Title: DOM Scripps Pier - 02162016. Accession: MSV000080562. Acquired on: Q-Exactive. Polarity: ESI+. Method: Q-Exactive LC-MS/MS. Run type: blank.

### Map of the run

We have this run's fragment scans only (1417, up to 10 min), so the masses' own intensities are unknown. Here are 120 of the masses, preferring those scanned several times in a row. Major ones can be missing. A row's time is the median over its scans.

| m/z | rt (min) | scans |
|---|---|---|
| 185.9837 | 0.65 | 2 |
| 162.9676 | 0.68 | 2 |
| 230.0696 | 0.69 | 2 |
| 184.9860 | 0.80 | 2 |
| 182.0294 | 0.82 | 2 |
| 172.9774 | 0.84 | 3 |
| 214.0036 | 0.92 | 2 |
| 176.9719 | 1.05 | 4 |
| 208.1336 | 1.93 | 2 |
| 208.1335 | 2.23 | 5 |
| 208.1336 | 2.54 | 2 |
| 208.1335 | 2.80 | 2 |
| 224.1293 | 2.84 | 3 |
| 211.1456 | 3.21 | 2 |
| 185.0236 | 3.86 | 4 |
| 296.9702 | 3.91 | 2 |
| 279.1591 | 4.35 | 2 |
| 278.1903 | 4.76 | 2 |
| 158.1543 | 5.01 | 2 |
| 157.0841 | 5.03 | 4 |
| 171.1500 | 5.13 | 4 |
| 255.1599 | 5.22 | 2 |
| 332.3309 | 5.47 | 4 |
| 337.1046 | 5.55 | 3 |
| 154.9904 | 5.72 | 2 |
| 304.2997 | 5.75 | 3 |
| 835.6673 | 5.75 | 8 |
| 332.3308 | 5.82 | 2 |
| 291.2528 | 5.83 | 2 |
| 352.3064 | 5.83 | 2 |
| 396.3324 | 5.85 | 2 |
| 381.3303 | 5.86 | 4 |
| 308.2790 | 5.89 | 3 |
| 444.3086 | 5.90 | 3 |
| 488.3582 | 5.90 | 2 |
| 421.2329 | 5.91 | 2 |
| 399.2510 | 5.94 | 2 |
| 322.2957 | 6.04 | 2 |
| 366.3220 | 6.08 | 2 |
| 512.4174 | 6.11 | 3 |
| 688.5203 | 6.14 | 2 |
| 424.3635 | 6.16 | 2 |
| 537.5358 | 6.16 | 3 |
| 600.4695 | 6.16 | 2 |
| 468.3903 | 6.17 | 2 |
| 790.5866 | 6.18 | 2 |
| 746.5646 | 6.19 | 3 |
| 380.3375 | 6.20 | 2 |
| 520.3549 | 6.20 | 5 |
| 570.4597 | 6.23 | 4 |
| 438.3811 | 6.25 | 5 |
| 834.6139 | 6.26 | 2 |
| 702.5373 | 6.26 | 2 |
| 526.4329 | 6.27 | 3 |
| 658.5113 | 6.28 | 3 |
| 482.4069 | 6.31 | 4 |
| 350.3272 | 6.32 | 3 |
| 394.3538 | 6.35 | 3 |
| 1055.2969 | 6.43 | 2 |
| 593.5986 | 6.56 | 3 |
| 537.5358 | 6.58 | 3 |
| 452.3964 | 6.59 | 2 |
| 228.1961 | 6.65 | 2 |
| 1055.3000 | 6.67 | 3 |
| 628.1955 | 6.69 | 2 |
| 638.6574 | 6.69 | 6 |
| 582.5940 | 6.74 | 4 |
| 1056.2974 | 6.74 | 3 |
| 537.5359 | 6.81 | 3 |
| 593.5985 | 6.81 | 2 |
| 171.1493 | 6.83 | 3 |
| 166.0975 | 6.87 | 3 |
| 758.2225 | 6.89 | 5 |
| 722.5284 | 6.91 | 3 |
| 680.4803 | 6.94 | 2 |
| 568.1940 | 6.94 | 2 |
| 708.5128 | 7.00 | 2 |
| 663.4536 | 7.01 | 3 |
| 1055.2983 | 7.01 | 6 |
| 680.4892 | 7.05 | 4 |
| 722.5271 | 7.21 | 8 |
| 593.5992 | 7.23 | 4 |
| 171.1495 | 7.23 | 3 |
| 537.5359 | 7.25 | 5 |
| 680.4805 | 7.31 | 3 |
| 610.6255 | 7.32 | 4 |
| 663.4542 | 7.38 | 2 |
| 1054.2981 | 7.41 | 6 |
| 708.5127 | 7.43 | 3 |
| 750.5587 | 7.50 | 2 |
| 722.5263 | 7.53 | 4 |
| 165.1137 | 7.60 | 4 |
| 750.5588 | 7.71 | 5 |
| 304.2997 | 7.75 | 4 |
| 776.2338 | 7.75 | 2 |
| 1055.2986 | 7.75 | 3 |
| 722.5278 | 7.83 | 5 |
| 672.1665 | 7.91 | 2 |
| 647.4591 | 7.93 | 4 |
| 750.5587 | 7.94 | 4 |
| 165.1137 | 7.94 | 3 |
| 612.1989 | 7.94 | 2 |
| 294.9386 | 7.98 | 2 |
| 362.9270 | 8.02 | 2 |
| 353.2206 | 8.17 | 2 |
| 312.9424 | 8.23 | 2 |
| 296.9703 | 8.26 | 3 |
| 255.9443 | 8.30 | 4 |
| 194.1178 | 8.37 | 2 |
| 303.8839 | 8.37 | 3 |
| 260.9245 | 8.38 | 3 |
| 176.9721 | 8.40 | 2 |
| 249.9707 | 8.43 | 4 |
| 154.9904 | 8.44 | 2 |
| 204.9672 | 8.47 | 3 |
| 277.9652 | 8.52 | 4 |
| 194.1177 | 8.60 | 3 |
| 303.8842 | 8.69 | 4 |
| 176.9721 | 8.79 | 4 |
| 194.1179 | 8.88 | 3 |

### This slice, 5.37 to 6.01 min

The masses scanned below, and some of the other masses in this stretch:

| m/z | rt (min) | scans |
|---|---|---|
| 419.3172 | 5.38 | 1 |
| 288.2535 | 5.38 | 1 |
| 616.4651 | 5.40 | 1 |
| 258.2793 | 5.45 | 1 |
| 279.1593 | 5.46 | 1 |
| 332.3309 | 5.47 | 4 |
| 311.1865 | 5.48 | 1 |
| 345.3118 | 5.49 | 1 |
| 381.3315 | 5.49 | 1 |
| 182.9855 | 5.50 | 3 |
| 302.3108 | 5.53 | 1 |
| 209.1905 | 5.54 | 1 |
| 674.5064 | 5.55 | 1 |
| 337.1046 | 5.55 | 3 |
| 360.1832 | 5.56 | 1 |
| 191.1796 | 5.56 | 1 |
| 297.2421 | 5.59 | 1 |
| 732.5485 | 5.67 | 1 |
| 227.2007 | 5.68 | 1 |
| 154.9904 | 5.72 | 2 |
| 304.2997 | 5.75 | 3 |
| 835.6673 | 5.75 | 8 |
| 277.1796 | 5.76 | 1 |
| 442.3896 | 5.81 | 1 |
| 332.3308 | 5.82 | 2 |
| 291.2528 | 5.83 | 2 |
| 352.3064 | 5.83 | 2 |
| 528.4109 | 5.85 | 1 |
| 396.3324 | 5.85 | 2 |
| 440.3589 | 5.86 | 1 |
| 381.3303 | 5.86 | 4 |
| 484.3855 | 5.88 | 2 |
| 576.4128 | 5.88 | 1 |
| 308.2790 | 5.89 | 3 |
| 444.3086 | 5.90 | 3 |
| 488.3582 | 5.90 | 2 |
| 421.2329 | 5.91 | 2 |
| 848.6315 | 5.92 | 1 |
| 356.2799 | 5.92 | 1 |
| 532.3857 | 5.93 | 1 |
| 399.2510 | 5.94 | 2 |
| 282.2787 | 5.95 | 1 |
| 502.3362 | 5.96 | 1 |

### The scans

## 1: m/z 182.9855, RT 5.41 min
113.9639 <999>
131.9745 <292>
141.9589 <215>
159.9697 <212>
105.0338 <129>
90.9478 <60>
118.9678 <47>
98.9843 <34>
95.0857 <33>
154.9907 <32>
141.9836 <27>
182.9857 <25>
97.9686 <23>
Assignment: Likely inorganic or metal-containing ion. Confidence 0.80.

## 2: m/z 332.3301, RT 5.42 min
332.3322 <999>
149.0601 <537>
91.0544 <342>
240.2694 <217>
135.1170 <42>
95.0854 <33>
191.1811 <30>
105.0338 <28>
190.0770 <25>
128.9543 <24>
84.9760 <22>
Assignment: Composition C23H42N+; not identified further. Confidence 1.00. Class: Benzene and substituted derivatives.
Peak formulas, by exact mass: 91.0544 C7H7+; 95.0854 C7H11+; 135.1170 C10H15+; 191.1811 C14H23+; 240.2694 C16H34N+; 332.3322 precursor

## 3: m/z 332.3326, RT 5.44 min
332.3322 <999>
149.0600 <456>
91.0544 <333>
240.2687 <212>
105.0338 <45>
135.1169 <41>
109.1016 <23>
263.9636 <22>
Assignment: Composition C23H42N+; not identified further. Confidence 1.00. Class: Benzene and substituted derivatives.
Peak formulas, by exact mass: 91.0544 C7H7+; 109.1016 C8H13+; 135.1169 C10H15+; 240.2687 C16H34N+; 332.3322 precursor

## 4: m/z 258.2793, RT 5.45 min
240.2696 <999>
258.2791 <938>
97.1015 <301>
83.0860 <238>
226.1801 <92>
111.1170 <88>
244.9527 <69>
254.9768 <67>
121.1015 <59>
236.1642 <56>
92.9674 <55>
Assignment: Composition C16H36NO+; not identified further. Confidence 1.00.
Peak formulas, by exact mass: 83.0860 C6H11+; 97.1015 C7H13+; 111.1170 C8H15+; 240.2696 C16H34N+; 258.2791 precursor

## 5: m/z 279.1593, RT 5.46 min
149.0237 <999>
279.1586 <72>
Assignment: C16H23O4+; most likely C16H22O4 as [M+H]+. No structure assigned. Confidence 0.80. Class: Benzene and substituted derivatives.
Peak formulas, by exact mass: 149.0237 C8H5O3+; 279.1586 precursor

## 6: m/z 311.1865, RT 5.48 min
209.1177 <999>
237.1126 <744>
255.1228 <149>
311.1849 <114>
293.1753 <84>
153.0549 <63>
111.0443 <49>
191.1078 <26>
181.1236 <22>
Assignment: C17H27O5+; most likely C17H26O5 as [M+H]+. No structure assigned. Confidence 0.83.
Peak formulas, by exact mass: 111.0443 C6H7O2+; 153.0549 C8H9O3+; 209.1177 C12H17O3+; 237.1126 C13H17O4+; 255.1228 C13H19O5+; 293.1753 C17H25O4+; 311.1849 precursor

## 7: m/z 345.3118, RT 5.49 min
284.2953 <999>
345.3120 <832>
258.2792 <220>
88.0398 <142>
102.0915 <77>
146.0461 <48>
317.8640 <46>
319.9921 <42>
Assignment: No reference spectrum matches. Ranked ion formulas (unconfirmed): C19H41N2O3+ 0.60. If right, neutral C19H40N2O3, [M+H]+. If C19H41N2O3+: peaks explained: 284.2953 C18H38NO+, 258.2792 C16H36NO+, 102.0915 C5H12NO+, 88.0398 C3H6NO2+.

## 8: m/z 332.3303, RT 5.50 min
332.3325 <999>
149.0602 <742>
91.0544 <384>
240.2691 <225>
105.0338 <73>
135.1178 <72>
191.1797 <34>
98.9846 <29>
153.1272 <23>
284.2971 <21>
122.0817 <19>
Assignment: Composition C23H42N+; not identified further.

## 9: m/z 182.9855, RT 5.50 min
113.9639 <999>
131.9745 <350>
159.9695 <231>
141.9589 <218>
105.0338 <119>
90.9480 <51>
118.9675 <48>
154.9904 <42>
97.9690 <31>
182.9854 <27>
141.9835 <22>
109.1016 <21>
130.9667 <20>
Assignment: Likely inorganic or metal-containing ion. Confidence 0.80.

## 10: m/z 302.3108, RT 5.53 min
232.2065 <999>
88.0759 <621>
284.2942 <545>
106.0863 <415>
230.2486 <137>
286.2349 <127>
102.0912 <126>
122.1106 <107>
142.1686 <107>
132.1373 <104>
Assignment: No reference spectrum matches. No formula scored well.

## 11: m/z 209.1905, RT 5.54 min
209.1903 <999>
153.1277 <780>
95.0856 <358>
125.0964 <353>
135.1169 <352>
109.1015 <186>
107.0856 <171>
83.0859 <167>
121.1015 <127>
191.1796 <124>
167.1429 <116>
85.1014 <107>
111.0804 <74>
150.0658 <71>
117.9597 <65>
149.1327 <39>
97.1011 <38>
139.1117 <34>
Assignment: Composition C14H25O+; not identified further. Confidence 1.00.
Peak formulas, by exact mass: 83.0859 C6H11+; 85.1014 C6H13+; 95.0856 C7H11+; 97.1011 C7H13+; 107.0856 C8H11+; 109.1015 C8H13+; 111.0804 C7H11O+; 121.1015 C9H13+; 125.0964 C8H13O+; 135.1169 C10H15+; 139.1117 C9H15O+; 149.1327 C11H17+; 153.1277 C10H17O+; 167.1429 C11H19O+; 191.1796 C14H23+; 209.1903 precursor

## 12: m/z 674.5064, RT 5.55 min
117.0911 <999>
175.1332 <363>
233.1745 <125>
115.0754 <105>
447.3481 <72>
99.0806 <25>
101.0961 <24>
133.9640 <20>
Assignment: Likely PPG (11), CC(O)COC(C)COC(C)COC(C)COC(C)COC(C)COC(C)COC(C)COC(C)COC(C)COC(C)CO (C33H68O12, [M+NH4]+). Confidence 0.71.
Chance of each structure for C33H68O12 [M+NH4]+: 0.71 PPG (11), CC(O)COC(C)COC(C)COC(C)COC(C)COC(C)COC(C)COC(C)COC(C)COC(C)COC(C)CO; 0.29 none of these
Peak formulas, by exact mass: 115.0754 C6H11O2+; 117.0911 C6H13O2+; 175.1332 C9H19O3+; 233.1745 C12H25O4+

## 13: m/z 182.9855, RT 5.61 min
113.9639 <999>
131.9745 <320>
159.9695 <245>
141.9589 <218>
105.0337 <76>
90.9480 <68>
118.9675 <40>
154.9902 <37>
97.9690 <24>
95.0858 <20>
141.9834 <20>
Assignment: Likely inorganic or metal-containing ion. Confidence 0.80.

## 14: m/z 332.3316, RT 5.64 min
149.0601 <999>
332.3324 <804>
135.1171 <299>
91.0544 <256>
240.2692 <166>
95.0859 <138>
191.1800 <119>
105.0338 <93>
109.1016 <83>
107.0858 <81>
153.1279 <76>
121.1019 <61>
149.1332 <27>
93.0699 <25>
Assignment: Composition C23H42N+; not identified further.

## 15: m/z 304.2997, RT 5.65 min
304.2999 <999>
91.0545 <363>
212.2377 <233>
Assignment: Benzododecinium, CCCCCCCCCCCC[N+](C)(C)Cc1ccccc1 or a close isomer (C21H38N, [M]+). Confidence 0.97.
Peak formulas, by exact mass: 91.0545 C7H7+; 212.2377 C14H30N+; 304.2999 precursor

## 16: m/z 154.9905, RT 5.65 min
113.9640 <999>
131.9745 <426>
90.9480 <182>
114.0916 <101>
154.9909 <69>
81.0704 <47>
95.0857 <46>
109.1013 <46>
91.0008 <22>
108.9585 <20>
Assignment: Reads as iron adduct ion (FeC4H7N2O+). Confidence 0.92.

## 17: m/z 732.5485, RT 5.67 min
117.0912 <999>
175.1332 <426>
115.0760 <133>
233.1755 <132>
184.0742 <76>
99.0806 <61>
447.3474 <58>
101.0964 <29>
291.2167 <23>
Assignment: Likely PPG (12), CC(O)COC(C)COC(C)COC(C)COC(C)COC(C)COC(C)COC(C)COC(C)COC(C)COC(C)COC(C)CO (C36H74O13, [M+NH4]+). Confidence 0.88.
Chance of each structure for C36H74O13 [M+NH4]+: 0.88 PPG (12), CC(O)COC(C)COC(C)COC(C)COC(C)COC(C)COC(C)COC(C)COC(C)COC(C)COC(C)COC(C)CO; 0.12 none of these
Peak formulas, by exact mass: 99.0806 C6H11O+; 115.0760 C6H11O2+; 117.0912 C6H13O2+; 175.1332 C9H19O3+; 233.1755 C12H25O4+

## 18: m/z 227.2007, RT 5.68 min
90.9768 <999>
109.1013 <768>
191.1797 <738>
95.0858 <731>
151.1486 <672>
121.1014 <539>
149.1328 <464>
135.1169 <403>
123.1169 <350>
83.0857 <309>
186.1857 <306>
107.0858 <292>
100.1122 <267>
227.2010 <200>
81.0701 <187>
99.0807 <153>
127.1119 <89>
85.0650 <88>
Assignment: C14H27O2+; most likely C14H26O2 as [M+H]+. No structure assigned. Confidence 0.92.
Peak formulas, by exact mass: 81.0701 C6H9+; 83.0857 C6H11+; 85.0650 C5H9O+; 95.0858 C7H11+; 99.0807 C6H11O+; 107.0858 C8H11+; 109.1013 C8H13+; 121.1014 C9H13+; 123.1169 C9H15+; 127.1119 C8H15O+; 149.1328 C11H17+; 151.1486 C11H19+; 191.1797 C14H23+; 227.2010 precursor

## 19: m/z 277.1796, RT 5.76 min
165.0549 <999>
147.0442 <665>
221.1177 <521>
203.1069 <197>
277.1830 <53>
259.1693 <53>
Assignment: [M+H]+ of C17H24O3; best candidate, uncertain: 3,5-Di-tert-butyl-4-hydroxycinnamic acid, (E)-, CC(C)(C)c1cc(C=CC(=O)O)cc(C(C)(C)C)c1O. Confidence 0.70. Class: Cinnamic acids and derivatives.
Chance of each structure for C17H24O3 [M+H]+: 0.70 3,5-Di-tert-butyl-4-hydroxycinnamic acid, (E)-, CC(C)(C)c1cc(C=CC(=O)O)cc(C(C)(C)C)c1O; 0.04 6,8-ditert-butyl-2-hydroxy-2,3-dihydrochromen-4-one, CC(C)(C)c1cc2c(c(C(C)(C)C)c1)OC(O)CC2=O; 0.26 none of these
Peak formulas, by exact mass: 147.0442 C9H7O2+; 165.0549 C9H9O3+; 203.1069 C13H15O2+; 221.1177 C13H17O3+; 259.1693 C17H23O2+; 277.1830 precursor

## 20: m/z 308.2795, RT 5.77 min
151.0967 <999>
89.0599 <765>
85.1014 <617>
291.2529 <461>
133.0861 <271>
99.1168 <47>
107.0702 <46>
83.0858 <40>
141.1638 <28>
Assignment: [M+NH4]+ of C16H34O4; a weak lead is 2-[2-(2-decoxyethoxy)ethoxy]ethanol, CCCCCCCCCCOCCOCCOCCO or something close to it. Confidence 0.56. Class: Organooxygen compounds.
Peak formulas, by exact mass: 83.0858 C6H11+; 85.1014 C6H13+; 99.1168 C7H15+; 107.0702 C4H11O3+; 151.0967 C6H15O4+; 291.2529 C16H35O4+

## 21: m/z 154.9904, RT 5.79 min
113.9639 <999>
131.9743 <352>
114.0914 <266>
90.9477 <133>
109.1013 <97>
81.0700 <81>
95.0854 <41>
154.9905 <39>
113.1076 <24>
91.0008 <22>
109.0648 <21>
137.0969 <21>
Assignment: Reads as iron adduct ion (FeC4H7N2O+). Confidence 0.92.

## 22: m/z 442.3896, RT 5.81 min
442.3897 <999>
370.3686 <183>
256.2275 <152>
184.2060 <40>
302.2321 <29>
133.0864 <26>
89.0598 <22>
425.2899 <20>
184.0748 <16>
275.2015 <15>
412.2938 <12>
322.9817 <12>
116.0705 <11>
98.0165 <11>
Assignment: Tentative composition C26H52NO4+. Confidence 0.66.
Peak formulas, by exact mass: 116.0705 C5H10NO2+; 184.2060 C12H26N+; 256.2275 C15H30NO2+; 302.2321 C16H32NO4+; 370.3686 C23H48NO2+; 442.3897 precursor

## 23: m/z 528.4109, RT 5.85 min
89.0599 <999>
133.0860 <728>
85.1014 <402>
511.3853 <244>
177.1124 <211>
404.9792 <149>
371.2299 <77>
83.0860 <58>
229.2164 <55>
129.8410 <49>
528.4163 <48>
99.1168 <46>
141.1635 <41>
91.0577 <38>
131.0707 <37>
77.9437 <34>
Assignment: [M+NH4]+ of C26H54O9; a weak lead is CCCCCCCCCCOCCOCCOCCOCCOCCOCCOCCOCCO or something close to it. Confidence 0.68.
Peak formulas, by exact mass: 83.0860 C6H11+; 85.1014 C6H13+; 89.0599 C4H9O2+; 99.1168 C7H15+; 133.0860 C6H13O3+; 141.1635 C10H21+; 177.1124 C8H17O4+; 229.2164 C14H29O2+; 371.2299 C16H35O9+; 511.3853 C26H55O9+; 528.4163 precursor

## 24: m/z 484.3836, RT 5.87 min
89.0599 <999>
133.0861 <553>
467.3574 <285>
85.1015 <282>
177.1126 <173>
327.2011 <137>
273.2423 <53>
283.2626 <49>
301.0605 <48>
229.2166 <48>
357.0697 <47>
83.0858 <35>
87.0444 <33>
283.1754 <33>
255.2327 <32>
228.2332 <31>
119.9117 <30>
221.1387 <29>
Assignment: [M+NH4]+ of C24H50O8; a weak lead is CCCCCCCCCCOCCOCCOCCOCCOCCOCCOCCO or something close to it. Confidence 0.64. Class: Organooxygen compounds.
Peak formulas, by exact mass: 85.1015 C6H13+; 89.0599 C4H9O2+; 133.0861 C6H13O3+; 177.1126 C8H17O4+; 229.2166 C14H29O2+; 327.2011 C14H31O8+; 467.3574 C24H51O8+

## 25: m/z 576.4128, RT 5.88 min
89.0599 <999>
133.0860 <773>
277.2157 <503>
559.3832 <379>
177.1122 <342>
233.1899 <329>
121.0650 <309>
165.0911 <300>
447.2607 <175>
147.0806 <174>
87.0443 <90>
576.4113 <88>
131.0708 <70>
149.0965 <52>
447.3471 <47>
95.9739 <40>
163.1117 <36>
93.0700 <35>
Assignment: [M+NH4]+ of C30H54O9; best candidate, uncertain: Anapoe-X-114, CC(C)(C)CC(C)(C)c1ccc(OCCOCCOCCOCCOCCOCCOCCOCCO)cc1. Confidence 0.52.
Chance of each structure for C30H54O9 [M+NH4]+: 0.52 Anapoe-X-114, CC(C)(C)CC(C)(C)c1ccc(OCCOCCOCCOCCOCCOCCOCCOCCO)cc1; 0.11 CCCCCCCCc1ccc(OCCOCCOCCOCCOCCOCCOCCOCCO)cc1; 0.37 none of these
Peak formulas, by exact mass: 87.0443 C4H7O2+; 89.0599 C4H9O2+; 121.0650 C8H9O+; 131.0708 C6H11O3+; 133.0860 C6H13O3+; 147.0806 C10H11O+; 149.0965 C10H13O+; 165.0911 C10H13O2+; 177.1122 C8H17O4+; 233.1899 C16H25O+; 277.2157 C18H29O2+; 447.2607 C22H39O9+; 447.3471 C28H47O4+; 559.3832 C30H55O9+; 576.4113 precursor

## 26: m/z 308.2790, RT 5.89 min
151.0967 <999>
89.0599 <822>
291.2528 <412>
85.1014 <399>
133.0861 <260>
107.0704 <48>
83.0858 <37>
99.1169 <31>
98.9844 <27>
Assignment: [M+NH4]+ of C16H34O4; a weak lead is 2-[2-(2-decoxyethoxy)ethoxy]ethanol, CCCCCCCCCCOCCOCCOCCO or something close to it. Confidence 0.56. Class: Organooxygen compounds.
Peak formulas, by exact mass: 85.1014 C6H13+; 107.0704 C4H11O3+; 151.0967 C6H15O4+; 291.2528 C16H35O4+

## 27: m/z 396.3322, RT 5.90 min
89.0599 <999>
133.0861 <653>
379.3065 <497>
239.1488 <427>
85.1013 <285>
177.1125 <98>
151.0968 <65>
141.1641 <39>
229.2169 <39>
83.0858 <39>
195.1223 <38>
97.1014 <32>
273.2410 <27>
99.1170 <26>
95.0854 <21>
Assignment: [M+NH4]+ of C20H42O6; a weak lead is 2-[2-[2-[2-(2-decoxyethoxy)ethoxy]ethoxy]ethoxy]ethanol, CCCCCCCCCCOCCOCCOCCOCCOCCO or something close to it. Confidence 0.56.
Peak formulas, by exact mass: 85.1013 C6H13+; 89.0599 C4H9O2+; 133.0861 C6H13O3+; 151.0968 C6H15O4+; 177.1125 C8H17O4+; 239.1488 C10H23O6+; 379.3065 C20H43O6+

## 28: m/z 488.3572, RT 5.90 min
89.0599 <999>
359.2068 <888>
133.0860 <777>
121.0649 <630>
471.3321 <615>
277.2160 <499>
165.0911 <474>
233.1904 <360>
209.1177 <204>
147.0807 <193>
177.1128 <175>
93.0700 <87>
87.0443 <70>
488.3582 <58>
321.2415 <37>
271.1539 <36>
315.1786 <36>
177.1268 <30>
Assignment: Likely CC(C)(C)CC(C)(C)c1ccc(OCCOCCOCCOCCOCCOCCO)cc1 (C26H46O7, [M+NH4]+). Confidence 0.78. Class: Benzene and substituted derivatives.
Chance of each structure for C26H46O7 [M+NH4]+: 0.78 CC(C)(C)CC(C)(C)c1ccc(OCCOCCOCCOCCOCCOCCO)cc1; 0.22 none of these
Peak formulas, by exact mass: 87.0443 C4H7O2+; 93.0700 C7H9+; 121.0649 C8H9O+; 147.0807 C10H11O+; 165.0911 C10H13O2+; 209.1177 C12H17O3+; 233.1904 C16H25O+ from *CCOc1ccc(C(C)(C)CC(C)(C)C)cc1; 359.2068 C18H31O7+ from *c1ccc(OCCOCCOCCOCCOCCOCCO)cc1; 471.3321 C26H47O7+; 488.3582 precursor

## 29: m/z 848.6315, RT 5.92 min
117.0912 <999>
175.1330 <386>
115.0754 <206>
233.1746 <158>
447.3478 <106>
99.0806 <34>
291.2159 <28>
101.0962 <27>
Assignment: Likely CC(O)COC(C)COC(C)COC(C)COC(C)COC(C)COC(C)COC(C)COC(C)COC(C)COC(C)COC(C)COC(C)COC(C)CO (C42H86O15, [M+NH4]+). Confidence 0.78. Class: Organooxygen compounds.
Chance of each structure for C42H86O15 [M+NH4]+: 0.78 CC(O)COC(C)COC(C)COC(C)COC(C)COC(C)COC(C)COC(C)COC(C)COC(C)COC(C)COC(C)COC(C)COC(C)CO; 0.22 none of these
Peak formulas, by exact mass: 115.0754 C6H11O2+; 117.0912 C6H13O2+; 175.1330 C9H19O3+; 233.1746 C12H25O4+; 447.3478 C28H47O4+

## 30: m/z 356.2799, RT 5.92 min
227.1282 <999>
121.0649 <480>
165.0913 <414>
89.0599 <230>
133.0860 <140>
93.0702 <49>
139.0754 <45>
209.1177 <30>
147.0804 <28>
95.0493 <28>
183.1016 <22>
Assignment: [M+NH4]+ of C20H34O4; best candidate, uncertain: CC(C)(C)CC(C)(C)c1ccc(OCCOCCOCCO)cc1. Confidence 0.64. Class: Benzene and substituted derivatives.
Chance of each structure for C20H34O4 [M+NH4]+: 0.64 CC(C)(C)CC(C)(C)c1ccc(OCCOCCOCCO)cc1; 0.06 CCCCCC(C)(C)c1ccc(OCCOCCOCCO)cc1; 0.30 none of these
Peak formulas, by exact mass: 93.0702 C7H9+; 121.0649 C8H9O+; 139.0754 C8H11O2+; 165.0913 C10H13O2+; 227.1282 C12H19O4+

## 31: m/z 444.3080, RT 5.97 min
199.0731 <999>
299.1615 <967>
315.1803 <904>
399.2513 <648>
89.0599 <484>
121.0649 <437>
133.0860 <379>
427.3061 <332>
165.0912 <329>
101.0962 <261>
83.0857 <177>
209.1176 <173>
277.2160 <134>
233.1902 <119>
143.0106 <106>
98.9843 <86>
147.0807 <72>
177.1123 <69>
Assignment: Tentative composition C20H47NO7P+. A better scan would help confirm this. Confidence 0.82.
Peak formulas, by exact mass: 83.0857 C6H11+; 89.0599 C4H9O2+; 98.9843 H4O4P+; 101.0962 C6H13O+; 121.0649 C8H9O+; 133.0860 C6H13O3+; 143.0106 C2H8O5P+; 147.0807 C10H11O+; 165.0912 C10H13O2+; 177.1123 C8H17O4+; 199.0731 C6H16O5P+; 209.1176 C12H17O3+; 233.1902 C16H25O+; 277.2160 C18H29O2+; 299.1615 C12H28O6P+; 399.2513 C18H40O7P+

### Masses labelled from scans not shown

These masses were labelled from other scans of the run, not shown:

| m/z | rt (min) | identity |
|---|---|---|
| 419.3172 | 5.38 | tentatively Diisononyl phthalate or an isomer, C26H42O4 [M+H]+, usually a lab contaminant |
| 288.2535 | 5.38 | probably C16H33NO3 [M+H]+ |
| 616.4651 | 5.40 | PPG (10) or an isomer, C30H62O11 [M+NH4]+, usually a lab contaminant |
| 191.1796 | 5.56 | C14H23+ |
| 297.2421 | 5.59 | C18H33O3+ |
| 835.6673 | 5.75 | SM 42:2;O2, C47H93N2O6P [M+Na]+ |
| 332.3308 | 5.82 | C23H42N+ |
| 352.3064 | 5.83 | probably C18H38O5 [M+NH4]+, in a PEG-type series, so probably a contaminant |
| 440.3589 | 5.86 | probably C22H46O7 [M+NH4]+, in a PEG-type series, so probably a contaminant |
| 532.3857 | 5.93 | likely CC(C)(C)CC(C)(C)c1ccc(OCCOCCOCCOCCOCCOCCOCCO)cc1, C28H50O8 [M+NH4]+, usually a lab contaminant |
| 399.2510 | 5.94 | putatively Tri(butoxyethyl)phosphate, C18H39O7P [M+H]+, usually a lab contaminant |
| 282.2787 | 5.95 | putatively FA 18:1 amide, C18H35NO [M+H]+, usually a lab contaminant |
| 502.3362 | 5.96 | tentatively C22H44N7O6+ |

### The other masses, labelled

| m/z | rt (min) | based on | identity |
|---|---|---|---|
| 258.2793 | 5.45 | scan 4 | C16H36NO+ |
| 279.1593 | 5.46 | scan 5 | probably C16H22O4 [M+H]+ |
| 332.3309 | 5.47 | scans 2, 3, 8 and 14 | C23H42N+ |
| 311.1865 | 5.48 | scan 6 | probably C17H26O5 [M+H]+ |
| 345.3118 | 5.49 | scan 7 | unknown |
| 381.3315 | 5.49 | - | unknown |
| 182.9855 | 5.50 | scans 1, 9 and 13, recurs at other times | probably an inorganic or metal-containing ion (perhaps background, or a peak's tail) |
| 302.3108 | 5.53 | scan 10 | unknown |
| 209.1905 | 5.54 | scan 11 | C14H25O+ |
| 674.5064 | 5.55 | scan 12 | likely PPG (11), C33H68O12 [M+NH4]+, usually a lab contaminant |
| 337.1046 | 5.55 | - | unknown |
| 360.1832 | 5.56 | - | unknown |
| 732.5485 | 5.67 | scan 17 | likely PPG (12), C36H74O13 [M+NH4]+, usually a lab contaminant |
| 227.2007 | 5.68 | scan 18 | probably C14H26O2 [M+H]+ |
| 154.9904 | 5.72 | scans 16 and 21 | probably an iron adduct ion |
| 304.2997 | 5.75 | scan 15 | Benzododecinium or an isomer, C21H38N [M]+, usually a lab contaminant |
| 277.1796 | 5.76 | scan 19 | tentatively 3,5-Di-tert-butyl-4-hydroxycinnamic acid, (E)-, C17H24O3 [M+H]+, usually a lab contaminant |
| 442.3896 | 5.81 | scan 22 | tentatively C26H52NO4+ |
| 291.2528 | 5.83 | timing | probably [M+H]+ of the molecule that gives 308.2790 (tentatively 2-[2-(2-decoxyethoxy)ethoxy]ethanol or an isomer), usually a lab contaminant |
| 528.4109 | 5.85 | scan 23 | tentatively CCCCCCCCCCOCCOCCOCCOCCOCCOCCOCCOCCO or an isomer, C26H54O9 [M+NH4]+, usually a lab contaminant |
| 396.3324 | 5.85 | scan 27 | tentatively 2-[2-[2-[2-(2-decoxyethoxy)ethoxy]ethoxy]ethoxy]ethanol or an isomer, C20H42O6 [M+NH4]+, usually a lab contaminant |
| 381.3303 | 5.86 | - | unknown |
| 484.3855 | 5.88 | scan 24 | tentatively CCCCCCCCCCOCCOCCOCCOCCOCCOCCOCCO or an isomer, C24H50O8 [M+NH4]+, usually a lab contaminant |
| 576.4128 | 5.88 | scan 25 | tentatively Anapoe-X-114, C30H54O9 [M+NH4]+, usually a lab contaminant |
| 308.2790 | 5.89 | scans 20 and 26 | tentatively 2-[2-(2-decoxyethoxy)ethoxy]ethanol or an isomer, C16H34O4 [M+NH4]+, usually a lab contaminant |
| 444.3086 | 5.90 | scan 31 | tentatively C20H47NO7P+ |
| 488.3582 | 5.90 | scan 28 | likely CC(C)(C)CC(C)(C)c1ccc(OCCOCCOCCOCCOCCOCCO)cc1, C26H46O7 [M+NH4]+, usually a lab contaminant |
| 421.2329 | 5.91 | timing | probably [M+Na]+ of the molecule that gives 399.2510 (putatively Tri(butoxyethyl)phosphate), usually a lab contaminant |
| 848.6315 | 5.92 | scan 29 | likely CC(O)COC(C)COC(C)COC(C)COC(C)COC(C)COC(C)COC(C)COC(C)COC(C)COC(C)COC(C)COC(C)COC(C)CO, C42H86O15 [M+NH4]+, usually a lab contaminant |
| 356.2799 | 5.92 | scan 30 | tentatively CC(C)(C)CC(C)(C)c1ccc(OCCOCCOCCO)cc1, C20H34O4 [M+NH4]+, usually a lab contaminant |

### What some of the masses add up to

- At 5.89 min, 2 masses probably come from one molecule, tentatively 2-[2-(2-decoxyethoxy)ethoxy]ethanol or an isomer (C16H34O4), usually a lab contaminant: 308.2790 [M+NH4]+ and 291.2528 [M+H]+.
- At 5.94 min, 2 masses probably come from one molecule, putatively Tri(butoxyethyl)phosphate (C18H39O7P), usually a lab contaminant: 399.2510 [M+H]+ and 421.2329 [M+Na]+.